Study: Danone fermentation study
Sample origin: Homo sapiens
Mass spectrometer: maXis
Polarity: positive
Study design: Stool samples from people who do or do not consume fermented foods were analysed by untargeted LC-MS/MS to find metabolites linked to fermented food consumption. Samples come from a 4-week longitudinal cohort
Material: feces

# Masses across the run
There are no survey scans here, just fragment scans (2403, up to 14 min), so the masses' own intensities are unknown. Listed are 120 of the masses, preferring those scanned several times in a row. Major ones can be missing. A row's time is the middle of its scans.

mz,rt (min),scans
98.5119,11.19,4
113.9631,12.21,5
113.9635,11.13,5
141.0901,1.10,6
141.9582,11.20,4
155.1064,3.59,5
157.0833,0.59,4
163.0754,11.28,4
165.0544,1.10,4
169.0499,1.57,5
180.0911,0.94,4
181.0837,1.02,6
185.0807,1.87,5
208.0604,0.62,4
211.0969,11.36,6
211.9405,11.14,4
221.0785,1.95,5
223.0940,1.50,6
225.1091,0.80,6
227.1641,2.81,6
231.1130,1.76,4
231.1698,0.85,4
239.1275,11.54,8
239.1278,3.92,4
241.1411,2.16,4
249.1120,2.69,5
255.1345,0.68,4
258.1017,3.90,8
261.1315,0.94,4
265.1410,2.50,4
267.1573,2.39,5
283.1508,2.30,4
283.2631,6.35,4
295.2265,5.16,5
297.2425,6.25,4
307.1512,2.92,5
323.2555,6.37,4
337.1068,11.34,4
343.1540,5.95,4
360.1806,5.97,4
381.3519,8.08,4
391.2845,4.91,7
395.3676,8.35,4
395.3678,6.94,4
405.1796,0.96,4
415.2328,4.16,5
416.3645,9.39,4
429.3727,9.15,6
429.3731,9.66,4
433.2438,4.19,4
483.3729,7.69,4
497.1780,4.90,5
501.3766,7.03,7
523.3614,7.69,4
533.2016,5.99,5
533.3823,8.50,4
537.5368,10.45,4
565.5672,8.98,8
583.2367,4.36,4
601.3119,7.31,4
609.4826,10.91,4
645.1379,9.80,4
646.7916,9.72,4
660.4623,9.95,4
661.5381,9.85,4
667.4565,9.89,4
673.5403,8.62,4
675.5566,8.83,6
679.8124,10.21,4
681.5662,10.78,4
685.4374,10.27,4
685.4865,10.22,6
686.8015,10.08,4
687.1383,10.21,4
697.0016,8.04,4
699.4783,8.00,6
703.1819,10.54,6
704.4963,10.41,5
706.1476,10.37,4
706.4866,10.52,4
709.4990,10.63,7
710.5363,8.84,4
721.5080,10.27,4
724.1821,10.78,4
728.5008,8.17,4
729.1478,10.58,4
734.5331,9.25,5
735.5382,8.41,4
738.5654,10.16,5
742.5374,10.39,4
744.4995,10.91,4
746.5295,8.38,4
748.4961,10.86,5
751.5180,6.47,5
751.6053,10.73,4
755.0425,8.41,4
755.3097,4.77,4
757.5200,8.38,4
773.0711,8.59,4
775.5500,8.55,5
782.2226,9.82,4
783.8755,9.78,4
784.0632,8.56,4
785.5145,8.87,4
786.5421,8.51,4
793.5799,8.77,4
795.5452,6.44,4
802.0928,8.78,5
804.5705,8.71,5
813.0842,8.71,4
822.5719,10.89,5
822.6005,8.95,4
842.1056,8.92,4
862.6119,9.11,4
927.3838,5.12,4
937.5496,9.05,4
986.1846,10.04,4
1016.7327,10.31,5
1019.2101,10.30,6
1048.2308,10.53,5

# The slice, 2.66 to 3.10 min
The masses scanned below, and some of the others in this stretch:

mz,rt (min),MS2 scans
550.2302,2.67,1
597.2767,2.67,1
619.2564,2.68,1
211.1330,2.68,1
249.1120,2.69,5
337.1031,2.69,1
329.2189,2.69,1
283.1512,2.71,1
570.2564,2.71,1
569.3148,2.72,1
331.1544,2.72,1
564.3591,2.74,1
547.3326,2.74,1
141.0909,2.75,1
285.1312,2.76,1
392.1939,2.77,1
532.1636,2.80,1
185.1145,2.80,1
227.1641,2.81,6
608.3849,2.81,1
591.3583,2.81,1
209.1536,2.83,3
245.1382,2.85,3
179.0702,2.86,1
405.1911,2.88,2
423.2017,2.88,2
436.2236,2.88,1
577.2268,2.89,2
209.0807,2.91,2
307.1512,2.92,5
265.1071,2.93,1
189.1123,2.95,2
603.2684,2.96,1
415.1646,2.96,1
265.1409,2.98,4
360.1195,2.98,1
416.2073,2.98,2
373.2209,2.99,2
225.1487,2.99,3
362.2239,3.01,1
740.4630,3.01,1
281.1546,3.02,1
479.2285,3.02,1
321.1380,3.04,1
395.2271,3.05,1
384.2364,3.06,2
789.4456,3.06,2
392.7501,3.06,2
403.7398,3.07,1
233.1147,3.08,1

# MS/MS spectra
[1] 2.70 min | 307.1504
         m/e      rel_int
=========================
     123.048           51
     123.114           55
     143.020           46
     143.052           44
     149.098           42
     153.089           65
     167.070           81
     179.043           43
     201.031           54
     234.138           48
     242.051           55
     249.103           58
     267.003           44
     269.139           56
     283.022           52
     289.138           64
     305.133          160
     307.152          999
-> Best ion formula, uncertain: C15H24NaO5+. This scan alone may not settle the call.

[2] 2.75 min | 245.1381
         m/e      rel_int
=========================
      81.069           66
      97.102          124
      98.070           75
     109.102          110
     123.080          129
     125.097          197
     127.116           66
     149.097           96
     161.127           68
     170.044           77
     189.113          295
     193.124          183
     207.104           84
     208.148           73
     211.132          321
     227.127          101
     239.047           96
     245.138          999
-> Best ion formula, uncertain: C12H21O5+.

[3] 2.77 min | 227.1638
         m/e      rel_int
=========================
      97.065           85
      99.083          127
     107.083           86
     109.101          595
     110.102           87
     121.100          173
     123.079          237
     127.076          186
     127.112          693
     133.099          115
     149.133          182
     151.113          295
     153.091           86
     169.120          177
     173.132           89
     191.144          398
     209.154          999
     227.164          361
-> Ion C13H23O3+, likely [M+H]+ of C13H22O3; structure open.
Annotated peaks: 97.065 C6H9O+; 109.101 C8H13+; 123.079 C8H11O+; 127.076 C7H11O2+; 127.112 C8H15O+; 149.133 C11H17+; 153.091 C9H13O2+; 173.132 C13H17+; 191.144 C13H19O+; 209.154 C13H21O2+; 227.164 precursor
Structure candidates for C13H22O3 [M+H]+, most likely first: 6,6-dimethyl-2,5,10-undecanetrione, CC(=O)CCCC(C)(C)C(=O)CCC(C)=O: 0.19; not listed: 0.81

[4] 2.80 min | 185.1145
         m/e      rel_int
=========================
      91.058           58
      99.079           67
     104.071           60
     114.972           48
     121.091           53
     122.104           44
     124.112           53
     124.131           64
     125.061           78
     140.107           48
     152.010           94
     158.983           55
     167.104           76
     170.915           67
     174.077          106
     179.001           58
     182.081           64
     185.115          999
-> Best ion formula, uncertain: C8H18NaO3+. This scan alone may not settle the call.

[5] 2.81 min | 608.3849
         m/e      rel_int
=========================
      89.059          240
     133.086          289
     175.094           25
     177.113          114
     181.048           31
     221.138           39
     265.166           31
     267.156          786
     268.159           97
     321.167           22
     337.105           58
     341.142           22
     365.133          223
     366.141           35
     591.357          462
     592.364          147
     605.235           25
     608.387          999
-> The ion is C26H58NO14+. This scan alone may not settle the call.

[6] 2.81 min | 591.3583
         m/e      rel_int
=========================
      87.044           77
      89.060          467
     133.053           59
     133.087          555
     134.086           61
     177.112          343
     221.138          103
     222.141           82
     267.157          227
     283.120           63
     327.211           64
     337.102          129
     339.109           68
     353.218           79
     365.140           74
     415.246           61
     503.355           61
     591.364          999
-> Low-mass fragments fit 89.060 C4H9O2+, 87.044 C4H7O2+. Commonly read as 89.060 (polyethylene glycol unit), though other structures fit.

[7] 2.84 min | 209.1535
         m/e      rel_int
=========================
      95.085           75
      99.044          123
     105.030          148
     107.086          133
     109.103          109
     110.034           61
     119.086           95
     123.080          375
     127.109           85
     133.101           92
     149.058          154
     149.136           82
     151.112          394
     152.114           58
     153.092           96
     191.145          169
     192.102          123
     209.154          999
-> Appears at about the same time as scan 3, and the two masses fit one molecule, C13H22O3, as [M+H]+ there and [M+H-H2O]+ here. So this ion is probably C13H21O2+.

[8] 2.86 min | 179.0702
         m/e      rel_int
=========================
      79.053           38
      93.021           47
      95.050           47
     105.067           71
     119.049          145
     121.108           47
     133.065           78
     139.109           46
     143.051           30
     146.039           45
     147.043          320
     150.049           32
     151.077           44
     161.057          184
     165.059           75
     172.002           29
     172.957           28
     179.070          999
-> Tentatively Coniferyl aldehyde, COc1cc(C=CC=O)ccc1O or a related isomer (C10H10O3, [M+H]+).

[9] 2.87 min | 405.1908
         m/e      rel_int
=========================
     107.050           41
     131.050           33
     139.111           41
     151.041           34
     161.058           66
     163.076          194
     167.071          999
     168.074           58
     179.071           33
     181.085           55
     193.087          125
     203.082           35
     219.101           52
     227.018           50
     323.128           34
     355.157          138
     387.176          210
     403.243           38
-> Ion C22H29O7+, likely [M+H]+ of C22H28O7; structure open. This scan alone may not settle the call.
Annotated peaks: 139.111 C9H15O+; 163.076 C10H11O2+; 167.071 C9H11O3+; 181.085 C10H13O3+; 193.087 C11H13O3+; 219.101 C13H15O3+; 227.018 C9H7O7+

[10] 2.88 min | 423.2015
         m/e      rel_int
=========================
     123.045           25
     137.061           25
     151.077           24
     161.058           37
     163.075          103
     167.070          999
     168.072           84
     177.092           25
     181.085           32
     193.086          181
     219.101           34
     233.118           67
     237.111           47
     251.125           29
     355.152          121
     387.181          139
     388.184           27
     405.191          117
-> [M+H]+ of C22H30O8; best candidate, uncertain: 5,5'-Dimethoxysecoisolariciresinol, COc1cc(CC(CO)C(CO)Cc2cc(OC)c(O)c(OC)c2)cc(OC)c1O.
Annotated peaks: 163.075 C10H11O2+; 167.070 C9H11O3+; 193.086 C11H13O3+; 233.118 C14H17O3+; 387.181 C22H27O6+; 405.191 C22H29O7+
Structure candidates for C22H30O8 [M+H]+, most likely first: 5,5'-Dimethoxysecoisolariciresinol, COc1cc(CC(CO)C(CO)Cc2cc(OC)c(O)c(OC)c2)cc(OC)c1O: 0.58; not listed: 0.42

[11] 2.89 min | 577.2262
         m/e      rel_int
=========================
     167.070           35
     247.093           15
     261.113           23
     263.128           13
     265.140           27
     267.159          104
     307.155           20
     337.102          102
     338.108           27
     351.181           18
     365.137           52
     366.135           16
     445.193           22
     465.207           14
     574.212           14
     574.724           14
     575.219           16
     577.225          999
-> Best ion formula, uncertain: C27H38NaO12+. This scan alone may not settle the call.

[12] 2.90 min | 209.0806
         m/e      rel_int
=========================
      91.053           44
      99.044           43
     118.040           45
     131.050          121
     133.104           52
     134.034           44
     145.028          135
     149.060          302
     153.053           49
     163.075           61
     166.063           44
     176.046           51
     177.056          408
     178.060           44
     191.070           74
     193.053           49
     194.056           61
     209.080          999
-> The ion is C11H13O4+.
Annotated peaks: 91.053 C7H7+; 99.044 C5H7O2+; 118.040 C8H6O+•; 131.050 C9H7O+; 145.028 C9H5O2+; 149.060 C9H9O2+; 163.075 C10H11O2+; 166.063 C9H10O3+•; 191.070 C11H11O3+; 209.080 precursor

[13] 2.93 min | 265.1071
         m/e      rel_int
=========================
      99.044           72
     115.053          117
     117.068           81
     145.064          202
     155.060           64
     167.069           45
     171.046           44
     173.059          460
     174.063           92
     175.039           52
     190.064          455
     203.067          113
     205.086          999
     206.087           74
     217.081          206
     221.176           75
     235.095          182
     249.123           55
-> The ion is C14H17O5+. This scan alone may not settle the call.
Annotated peaks: 99.044 C5H7O2+; 115.053 C9H7+; 145.064 C10H9O+; 167.069 C9H11O3+; 173.059 C11H9O2+; 175.039 C10H7O3+; 205.086 C12H13O3+; 235.095 C13H15O4+

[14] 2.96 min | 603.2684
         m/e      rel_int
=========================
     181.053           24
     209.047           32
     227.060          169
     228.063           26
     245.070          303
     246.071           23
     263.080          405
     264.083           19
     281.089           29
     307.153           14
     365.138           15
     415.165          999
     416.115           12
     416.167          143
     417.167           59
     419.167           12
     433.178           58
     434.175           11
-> Tentative formulas, best first: C32H40N2NaO8+ 0.15.

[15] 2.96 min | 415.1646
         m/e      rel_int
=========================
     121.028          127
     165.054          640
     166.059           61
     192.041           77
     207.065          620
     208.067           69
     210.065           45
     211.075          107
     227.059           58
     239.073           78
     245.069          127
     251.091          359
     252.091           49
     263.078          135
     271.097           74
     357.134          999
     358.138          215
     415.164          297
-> Tentative formulas, best first: C17H27N4O6S+ 0.14.

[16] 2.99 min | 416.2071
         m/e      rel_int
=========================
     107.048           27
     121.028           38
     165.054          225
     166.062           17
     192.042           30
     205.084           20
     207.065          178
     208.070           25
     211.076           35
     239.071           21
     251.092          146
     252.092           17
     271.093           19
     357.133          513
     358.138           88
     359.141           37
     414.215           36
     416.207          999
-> Best ion formula, uncertain: C23H30NO6+.
Annotated peaks: 121.028 C7H5O2+; 165.054 C9H9O3+; 207.065 C11H11O4+; 211.076 C14H11O2+; 251.092 C13H15O5+; 357.133 C20H21O6+; 416.207 precursor

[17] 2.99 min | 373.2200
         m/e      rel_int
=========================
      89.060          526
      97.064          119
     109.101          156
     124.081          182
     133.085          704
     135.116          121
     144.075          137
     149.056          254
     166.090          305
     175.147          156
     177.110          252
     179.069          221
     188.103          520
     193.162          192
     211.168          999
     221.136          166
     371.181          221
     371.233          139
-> Best ion formula, uncertain: C19H33O7+.

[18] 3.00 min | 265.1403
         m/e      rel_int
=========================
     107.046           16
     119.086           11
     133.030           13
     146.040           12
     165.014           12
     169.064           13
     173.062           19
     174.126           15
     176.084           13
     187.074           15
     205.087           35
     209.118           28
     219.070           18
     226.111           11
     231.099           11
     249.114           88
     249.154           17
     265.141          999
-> Best ion formula, uncertain: C13H22NaO4+. This scan alone may not settle the call.

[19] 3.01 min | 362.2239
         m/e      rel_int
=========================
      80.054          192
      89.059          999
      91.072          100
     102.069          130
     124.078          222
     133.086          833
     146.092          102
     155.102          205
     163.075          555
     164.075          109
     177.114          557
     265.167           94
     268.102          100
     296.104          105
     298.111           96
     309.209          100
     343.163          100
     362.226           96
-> Low-mass fragments fit 133.086 C6H13O3+, 89.059 C4H9O2+. Commonly read as 133.086 (polyethylene glycol unit), 89.059 (polyethylene glycol unit), though other structures fit.

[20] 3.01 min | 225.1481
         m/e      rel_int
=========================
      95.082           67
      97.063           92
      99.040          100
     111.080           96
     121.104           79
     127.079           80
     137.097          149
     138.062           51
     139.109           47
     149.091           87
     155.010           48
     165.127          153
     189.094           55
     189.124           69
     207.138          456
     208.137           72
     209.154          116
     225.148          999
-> The ion is C13H21O3+.

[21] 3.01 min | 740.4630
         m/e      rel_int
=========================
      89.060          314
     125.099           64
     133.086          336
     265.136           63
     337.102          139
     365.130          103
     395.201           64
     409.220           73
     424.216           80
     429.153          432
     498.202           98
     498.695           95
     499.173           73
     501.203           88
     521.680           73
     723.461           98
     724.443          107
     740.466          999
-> Best ion formula, uncertain: C32H70NO17+. This scan alone may not settle the call.

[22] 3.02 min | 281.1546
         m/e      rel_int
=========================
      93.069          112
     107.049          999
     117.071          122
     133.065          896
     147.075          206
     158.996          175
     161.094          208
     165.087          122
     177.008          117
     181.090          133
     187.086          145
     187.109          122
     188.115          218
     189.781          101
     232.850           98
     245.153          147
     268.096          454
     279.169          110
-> The ion is C19H21O2+. This scan alone may not settle the call.

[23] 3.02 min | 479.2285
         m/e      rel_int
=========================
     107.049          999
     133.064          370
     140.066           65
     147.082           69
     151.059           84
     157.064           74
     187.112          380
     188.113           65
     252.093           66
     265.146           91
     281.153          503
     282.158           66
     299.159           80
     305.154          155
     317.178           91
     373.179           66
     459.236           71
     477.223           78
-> Ion C25H35O9+, likely [M+H]+ of C25H34O9; structure open. This scan alone may not settle the call.
Annotated peaks: 107.049 C7H7O+; 133.064 C9H9O+; 151.059 C5H11O5+; 157.064 C11H9O+; 187.112 C13H15O+; 281.153 C19H21O2+
Structure candidates for C25H34O9 [M+H]+, most likely first: OCC1OC(OC(CCc2ccc(O)cc2)CC(O)CCc2ccc(O)cc2)C(O)C(O)C1O: 0.31; OCC1OC(OC(CCc2ccc(O)cc2)C(O)CCCc2ccc(O)cc2)C(O)C(O)C1O: 0.04; OCC1OC(OC(CCCCc2ccc(O)c(O)c2)CCc2ccc(O)cc2)C(O)C(O)C1O: 0.03; not listed: 0.62

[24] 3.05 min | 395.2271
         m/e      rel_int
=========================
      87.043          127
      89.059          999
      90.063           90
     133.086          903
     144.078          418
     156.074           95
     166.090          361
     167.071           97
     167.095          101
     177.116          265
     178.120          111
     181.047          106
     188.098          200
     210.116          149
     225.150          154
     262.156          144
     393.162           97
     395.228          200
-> Low-mass fragments fit 167.071 C9H11O3+, 133.086 C6H13O3+. Commonly read as 133.086 (polyethylene glycol unit), though other structures fit.

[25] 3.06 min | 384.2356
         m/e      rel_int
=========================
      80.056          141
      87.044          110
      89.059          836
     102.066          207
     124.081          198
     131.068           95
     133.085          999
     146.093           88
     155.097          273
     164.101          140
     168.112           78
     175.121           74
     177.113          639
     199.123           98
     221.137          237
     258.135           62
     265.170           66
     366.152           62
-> Low-mass fragments fit 102.066 C3H8N3O+, 87.044 C4H7O2+.

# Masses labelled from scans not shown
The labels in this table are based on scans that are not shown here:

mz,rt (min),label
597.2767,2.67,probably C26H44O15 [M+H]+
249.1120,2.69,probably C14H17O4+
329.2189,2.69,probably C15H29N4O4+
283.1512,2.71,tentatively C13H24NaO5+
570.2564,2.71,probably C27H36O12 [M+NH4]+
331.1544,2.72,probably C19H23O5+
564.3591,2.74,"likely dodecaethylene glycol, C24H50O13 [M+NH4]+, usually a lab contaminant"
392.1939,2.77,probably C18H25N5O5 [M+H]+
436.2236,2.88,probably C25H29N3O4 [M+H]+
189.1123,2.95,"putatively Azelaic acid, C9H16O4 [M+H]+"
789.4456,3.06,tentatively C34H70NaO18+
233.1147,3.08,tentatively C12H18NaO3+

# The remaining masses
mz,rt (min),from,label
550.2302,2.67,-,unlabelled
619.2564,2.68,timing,probably [M+Na]+ of the molecule that gives 597.2767 (C26H44O15)
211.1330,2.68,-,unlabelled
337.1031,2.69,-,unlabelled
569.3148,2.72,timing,"probably [M+Na]+ of the molecule that gives 564.3591 (likely dodecaethylene glycol), usually a lab contaminant"
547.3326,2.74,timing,"probably [M+H]+ of the molecule that gives 564.3591 (likely dodecaethylene glycol), usually a lab contaminant"
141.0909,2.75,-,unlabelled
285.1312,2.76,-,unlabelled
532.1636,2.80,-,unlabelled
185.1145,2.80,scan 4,tentatively C8H18NaO3+
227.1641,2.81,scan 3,probably C13H22O3 [M+H]+
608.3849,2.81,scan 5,probably C26H58NO14+
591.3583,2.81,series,"probably an ethoxylated polymer, in a series 44.026 Da apart in neutral mass"
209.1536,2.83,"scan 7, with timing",probably [M+H-H2O]+ of the molecule that gives 227.1641 (C13H22O3)
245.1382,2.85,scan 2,tentatively C12H21O5+
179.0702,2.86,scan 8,"tentatively Coniferyl aldehyde or an isomer, C10H10O3 [M+H]+"
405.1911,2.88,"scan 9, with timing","probably [M+H-H2O]+ of the molecule that gives 423.2017 (tentatively 5,5'-Dimethoxysecoisolariciresinol)"
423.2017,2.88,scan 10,"tentatively 5,5'-Dimethoxysecoisolariciresinol, C22H30O8 [M+H]+"
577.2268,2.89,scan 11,tentatively C27H38NaO12+
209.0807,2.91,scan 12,C11H13O4+
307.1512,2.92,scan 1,tentatively C15H24NaO5+
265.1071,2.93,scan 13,probably C14H17O5+
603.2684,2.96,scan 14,unlabelled
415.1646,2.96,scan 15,unlabelled
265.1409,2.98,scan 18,tentatively C13H22NaO4+
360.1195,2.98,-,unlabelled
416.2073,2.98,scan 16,tentatively C23H30NO6+
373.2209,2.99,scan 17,tentatively C19H33O7+
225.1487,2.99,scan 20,probably C13H21O3+
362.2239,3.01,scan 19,unlabelled
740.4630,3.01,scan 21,tentatively C32H70NO17+
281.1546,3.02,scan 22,probably C19H21O2+
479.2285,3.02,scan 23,probably C25H34O9 [M+H]+
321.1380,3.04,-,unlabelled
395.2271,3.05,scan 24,unlabelled
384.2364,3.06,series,"probably an ethoxylated polymer, in a series 44.026 Da apart in neutral mass"
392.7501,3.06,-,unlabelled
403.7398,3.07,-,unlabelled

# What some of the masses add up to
- At 2.67 min, 2 masses probably come from one molecule, C26H44O15: 597.2767 [M+H]+ and 619.2564 [M+Na]+.
- At 2.74 min, 3 masses probably come from one molecule, likely dodecaethylene glycol (C24H50O13), usually a lab contaminant: 564.3591 [M+NH4]+, 547.3326 [M+H]+ and 569.3148 [M+Na]+.
- At 2.81 min, 2 masses probably come from one molecule, C13H22O3: 227.1641 [M+H]+ and 209.1536 [M+H-H2O]+.
- At 2.88 min, 2 masses probably come from one molecule, tentatively 5,5'-Dimethoxysecoisolariciresinol (C22H30O8): 423.2017 [M+H]+ and 405.1911 [M+H-H2O]+.